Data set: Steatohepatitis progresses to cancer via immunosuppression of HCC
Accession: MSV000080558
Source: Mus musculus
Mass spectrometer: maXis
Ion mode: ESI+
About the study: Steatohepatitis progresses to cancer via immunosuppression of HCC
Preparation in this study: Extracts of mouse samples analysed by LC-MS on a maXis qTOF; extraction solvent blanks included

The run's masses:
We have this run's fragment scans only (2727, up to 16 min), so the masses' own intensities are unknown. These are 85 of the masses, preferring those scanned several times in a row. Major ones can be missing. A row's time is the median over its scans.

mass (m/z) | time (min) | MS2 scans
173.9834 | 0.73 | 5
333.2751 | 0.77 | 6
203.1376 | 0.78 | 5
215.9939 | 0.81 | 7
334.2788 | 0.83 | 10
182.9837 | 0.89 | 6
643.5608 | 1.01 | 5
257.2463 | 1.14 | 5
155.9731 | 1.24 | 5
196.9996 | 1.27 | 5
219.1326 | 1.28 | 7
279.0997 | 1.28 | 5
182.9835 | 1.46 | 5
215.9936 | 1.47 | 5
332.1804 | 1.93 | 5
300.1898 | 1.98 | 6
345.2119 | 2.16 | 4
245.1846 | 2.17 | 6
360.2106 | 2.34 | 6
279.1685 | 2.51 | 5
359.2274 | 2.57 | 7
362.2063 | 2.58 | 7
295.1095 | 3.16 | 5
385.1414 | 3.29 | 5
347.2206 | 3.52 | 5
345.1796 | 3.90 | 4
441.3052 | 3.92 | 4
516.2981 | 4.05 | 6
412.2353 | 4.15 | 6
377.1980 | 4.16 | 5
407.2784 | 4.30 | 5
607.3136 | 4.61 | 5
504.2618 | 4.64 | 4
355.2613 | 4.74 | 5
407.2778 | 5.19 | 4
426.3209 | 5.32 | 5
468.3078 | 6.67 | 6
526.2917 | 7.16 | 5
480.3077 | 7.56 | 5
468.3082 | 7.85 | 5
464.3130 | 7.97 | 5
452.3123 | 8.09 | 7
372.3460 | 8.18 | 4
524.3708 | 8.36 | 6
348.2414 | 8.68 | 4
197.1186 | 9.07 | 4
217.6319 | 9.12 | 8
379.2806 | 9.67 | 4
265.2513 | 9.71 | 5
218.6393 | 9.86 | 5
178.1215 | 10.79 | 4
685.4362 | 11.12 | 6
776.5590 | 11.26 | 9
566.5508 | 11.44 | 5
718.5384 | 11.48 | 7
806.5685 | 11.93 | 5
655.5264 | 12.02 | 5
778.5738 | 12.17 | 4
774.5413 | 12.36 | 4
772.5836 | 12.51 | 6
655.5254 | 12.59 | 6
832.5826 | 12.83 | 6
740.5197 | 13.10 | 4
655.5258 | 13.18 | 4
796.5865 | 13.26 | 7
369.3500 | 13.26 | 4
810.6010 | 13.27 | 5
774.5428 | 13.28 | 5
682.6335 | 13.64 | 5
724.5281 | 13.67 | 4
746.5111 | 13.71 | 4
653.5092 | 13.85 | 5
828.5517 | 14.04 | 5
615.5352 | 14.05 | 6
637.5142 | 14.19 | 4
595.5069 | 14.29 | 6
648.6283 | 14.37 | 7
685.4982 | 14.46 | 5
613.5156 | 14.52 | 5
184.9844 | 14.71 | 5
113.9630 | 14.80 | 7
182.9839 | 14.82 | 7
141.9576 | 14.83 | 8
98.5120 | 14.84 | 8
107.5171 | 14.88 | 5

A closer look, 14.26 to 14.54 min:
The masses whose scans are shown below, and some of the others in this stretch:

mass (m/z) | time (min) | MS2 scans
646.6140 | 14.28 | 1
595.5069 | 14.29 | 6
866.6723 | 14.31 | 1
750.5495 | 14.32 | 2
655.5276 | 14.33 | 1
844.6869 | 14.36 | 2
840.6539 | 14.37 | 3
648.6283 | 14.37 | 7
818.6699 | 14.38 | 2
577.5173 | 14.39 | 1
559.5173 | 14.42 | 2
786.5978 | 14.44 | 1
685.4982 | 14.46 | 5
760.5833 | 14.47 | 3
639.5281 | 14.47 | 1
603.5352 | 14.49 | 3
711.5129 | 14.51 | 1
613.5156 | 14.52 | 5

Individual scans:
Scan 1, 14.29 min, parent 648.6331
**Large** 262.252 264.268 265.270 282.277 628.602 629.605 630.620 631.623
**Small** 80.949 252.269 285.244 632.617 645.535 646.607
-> C42H82NO3+; most likely C42H81NO3 as [M+H]+. No structure assigned. Class: Sphingolipids.
Fragment ions:
- m/z 252.269 C17H34N+
- m/z 262.252 C18H32N+
- m/z 264.268 C18H34N+
- m/z 282.277 C18H36NO+
- m/z 630.620 C42H80NO2+ (loss of H2O)

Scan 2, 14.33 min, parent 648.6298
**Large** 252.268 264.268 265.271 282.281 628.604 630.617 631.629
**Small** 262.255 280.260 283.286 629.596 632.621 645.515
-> Level 3: Cer 18:1;O2/24:1 | C42H81NO3 | [M+H]+.
Fragment ions:
- m/z 252.268 C17H34N+
- m/z 264.268 C18H34N+
- m/z 280.260 C18H34NO+
- m/z 630.617 C42H80NO2+ (loss of H2O)

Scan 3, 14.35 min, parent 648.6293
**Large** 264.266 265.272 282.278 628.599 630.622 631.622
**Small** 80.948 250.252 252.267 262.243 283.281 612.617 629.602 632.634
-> Level 3: Cer 18:1;O2/24:1 | C42H81NO3 | [M+H]+.
Fragment ions:
- m/z 250.252 C17H32N+
- m/z 252.267 C17H34N+
- m/z 264.266 C18H34N+
- m/z 282.278 C18H36NO+

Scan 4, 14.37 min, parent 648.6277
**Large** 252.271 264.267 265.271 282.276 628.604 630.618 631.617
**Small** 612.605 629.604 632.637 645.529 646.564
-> [M+H]+ of Cer 18:1;O2/24:1, C42H81NO3 (rule-based lipid annotation).
Fragment ions:
- m/z 264.267 C18H34N+
- m/z 282.276 C18H36NO+
- m/z 612.605 C42H78NO+ (loss of 2 H2O)
- m/z 630.618 C42H80NO2+ (loss of H2O)

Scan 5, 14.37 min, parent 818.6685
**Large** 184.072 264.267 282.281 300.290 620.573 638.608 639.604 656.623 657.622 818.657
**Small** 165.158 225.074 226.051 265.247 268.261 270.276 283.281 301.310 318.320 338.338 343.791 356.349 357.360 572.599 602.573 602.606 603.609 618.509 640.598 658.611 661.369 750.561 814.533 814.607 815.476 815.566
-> C46H92NO10+; most likely C46H91NO10 as [M+H]+. No structure assigned.
Fragment ions:
- m/z 225.074 C11H13O5+
- m/z 264.267 C18H34N+
- m/z 268.261 C17H34NO+
- m/z 270.276 C17H36NO+
- m/z 300.290 C18H38NO2+
- m/z 301.310 C19H41O2+
- m/z 338.338 C22H44NO+
- m/z 356.349 C22H46NO2+
- m/z 602.573 C36H76NO5+
- m/z 603.609 C41H79O2+
- m/z 638.608 C40H80NO4+
- m/z 639.604 C44H79O2+
- m/z 640.598 C43H78NO2+
- m/z 658.611 C43H80NO3+

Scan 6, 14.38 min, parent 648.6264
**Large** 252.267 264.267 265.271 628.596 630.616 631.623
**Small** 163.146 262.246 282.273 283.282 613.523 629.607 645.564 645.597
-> C42H82NO3+; most likely C42H81NO3 as [M+H]+. No structure assigned.
Fragment ions:
- m/z 163.146 C12H19+
- m/z 252.267 C17H34N+
- m/z 264.267 C18H34N+
- m/z 630.616 C42H80NO2+ (loss of H2O)

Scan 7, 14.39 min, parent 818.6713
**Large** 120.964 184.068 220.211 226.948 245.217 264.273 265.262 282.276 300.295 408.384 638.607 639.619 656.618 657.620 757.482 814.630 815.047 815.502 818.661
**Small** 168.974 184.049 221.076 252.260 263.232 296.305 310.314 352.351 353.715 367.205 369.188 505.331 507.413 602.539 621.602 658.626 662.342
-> C46H92NO10+; most likely C46H91NO10 as [M+H]+. No structure assigned. Class: Sphingolipids.
Fragment ions:
- m/z 282.276 C18H36NO+
- m/z 369.188 C19H29O7+
- m/z 408.384 C26H50NO2+
- m/z 505.331 C26H49O9+
- m/z 638.607 C40H80NO4+
- m/z 656.618 C40H82NO5+
- m/z 657.620 C44H81O3+
- m/z 818.661 precursor

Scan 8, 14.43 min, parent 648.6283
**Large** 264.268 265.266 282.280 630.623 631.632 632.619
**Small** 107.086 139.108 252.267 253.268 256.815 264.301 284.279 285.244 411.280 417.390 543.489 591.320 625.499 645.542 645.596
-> [M+H]+ of Cer 18:1;O2/24:1, C42H81NO3 (rule-based lipid annotation). Double-bond positions are not determined.
Fragment ions:
- m/z 107.086 C8H11+
- m/z 252.267 C17H34N+
- m/z 264.268 C18H34N+
- m/z 282.280 C18H36NO+

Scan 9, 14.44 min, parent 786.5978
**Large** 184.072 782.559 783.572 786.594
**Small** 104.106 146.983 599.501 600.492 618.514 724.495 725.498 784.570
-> Ion formula C44H85NO8P+; adduct and structure open. Class: Glycerophospholipids. A better scan would help confirm this.
Fragment ions:
- m/z 104.106 C5H14NO+
- m/z 146.983 C4H4O4P+
- m/z 184.072 C5H15NO4P+
- m/z 618.514 C35H73NO5P+
- m/z 786.594 precursor

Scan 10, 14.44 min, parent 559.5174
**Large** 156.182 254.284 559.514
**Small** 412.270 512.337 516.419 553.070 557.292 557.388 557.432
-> Ion formula C34H68N2NaO2+; adduct and structure open. Another ion of the same compound would help confirm this.

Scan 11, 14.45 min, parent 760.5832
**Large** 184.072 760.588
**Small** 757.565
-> phosphatidylcholine; PC 34:1; C42H82NO8P; [M+H]+. Sum composition; the individual chains are not resolved.
Fragment ions:
- m/z 184.072 C5H15NO4P+
- m/z 760.588 precursor

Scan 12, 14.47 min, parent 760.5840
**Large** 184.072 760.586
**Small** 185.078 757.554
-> Lipid: PC 34:1 (C42H82NO8P, [M+H]+).
Fragment ions:
- m/z 184.072 C5H15NO4P+
- m/z 760.586 precursor

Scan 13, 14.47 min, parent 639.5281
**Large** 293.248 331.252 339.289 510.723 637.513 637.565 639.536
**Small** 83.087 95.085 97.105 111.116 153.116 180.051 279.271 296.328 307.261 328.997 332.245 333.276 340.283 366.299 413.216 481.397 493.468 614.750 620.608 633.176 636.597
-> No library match. Formula: undetermined. Precursor loses C6H10O4 to 493.468. Low-mass fragments fit 111.116 C8H15+.

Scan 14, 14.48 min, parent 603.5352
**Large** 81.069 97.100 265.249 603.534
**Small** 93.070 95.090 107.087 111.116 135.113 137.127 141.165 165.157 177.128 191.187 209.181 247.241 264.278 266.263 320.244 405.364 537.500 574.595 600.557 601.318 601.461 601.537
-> Best ion formula, uncertain: C39H71O4+.

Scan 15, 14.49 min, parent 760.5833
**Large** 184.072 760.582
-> Level 3: PC 34:1 | C42H82NO8P | [M+H]+. Sum composition; the individual chains are not resolved.
Fragment ions:
- m/z 184.072 C5H15NO4P+
- m/z 760.582 precursor

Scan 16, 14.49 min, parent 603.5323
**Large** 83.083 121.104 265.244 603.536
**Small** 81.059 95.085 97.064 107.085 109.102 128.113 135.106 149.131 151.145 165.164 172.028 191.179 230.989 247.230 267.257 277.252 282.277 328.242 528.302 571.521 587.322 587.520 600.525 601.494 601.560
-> Best ion formula, uncertain: C39H71O4+.

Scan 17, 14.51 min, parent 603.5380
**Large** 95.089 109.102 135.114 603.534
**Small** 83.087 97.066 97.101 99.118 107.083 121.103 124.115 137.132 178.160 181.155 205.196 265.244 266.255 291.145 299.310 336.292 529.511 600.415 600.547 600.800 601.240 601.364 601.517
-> Best ion formula, uncertain: C39H71O4+. A better scan would help confirm this.

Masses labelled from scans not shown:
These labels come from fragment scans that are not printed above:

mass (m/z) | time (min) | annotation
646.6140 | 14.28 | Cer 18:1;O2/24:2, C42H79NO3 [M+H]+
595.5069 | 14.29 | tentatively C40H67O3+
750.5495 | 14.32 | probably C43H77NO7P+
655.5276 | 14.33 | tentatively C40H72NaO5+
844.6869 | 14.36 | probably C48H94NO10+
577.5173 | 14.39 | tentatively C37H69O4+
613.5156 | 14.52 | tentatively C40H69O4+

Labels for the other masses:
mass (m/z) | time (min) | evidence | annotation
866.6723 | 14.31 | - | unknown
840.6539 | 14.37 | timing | probably [M+Na]+ of the molecule that gives 818.6699 (C46H91NO10)
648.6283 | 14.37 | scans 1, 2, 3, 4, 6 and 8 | Cer 18:1;O2/24:1, C42H81NO3 [M+H]+
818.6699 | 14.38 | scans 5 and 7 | probably C46H91NO10 [M+H]+
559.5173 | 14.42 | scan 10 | probably C34H68N2NaO2+
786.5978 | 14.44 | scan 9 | probably C44H85NO8P+
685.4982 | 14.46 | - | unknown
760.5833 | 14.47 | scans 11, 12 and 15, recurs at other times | PC 34:1, C42H82NO8P [M+H]+ (perhaps background, or a peak's tail)
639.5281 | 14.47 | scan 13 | unknown
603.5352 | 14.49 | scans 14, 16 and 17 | tentatively C39H71O4+
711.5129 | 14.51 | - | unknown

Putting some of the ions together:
- At 14.38 min, 2 masses probably come from one molecule, C46H91NO10: 818.6699 [M+H]+ and 840.6539 [M+Na]+.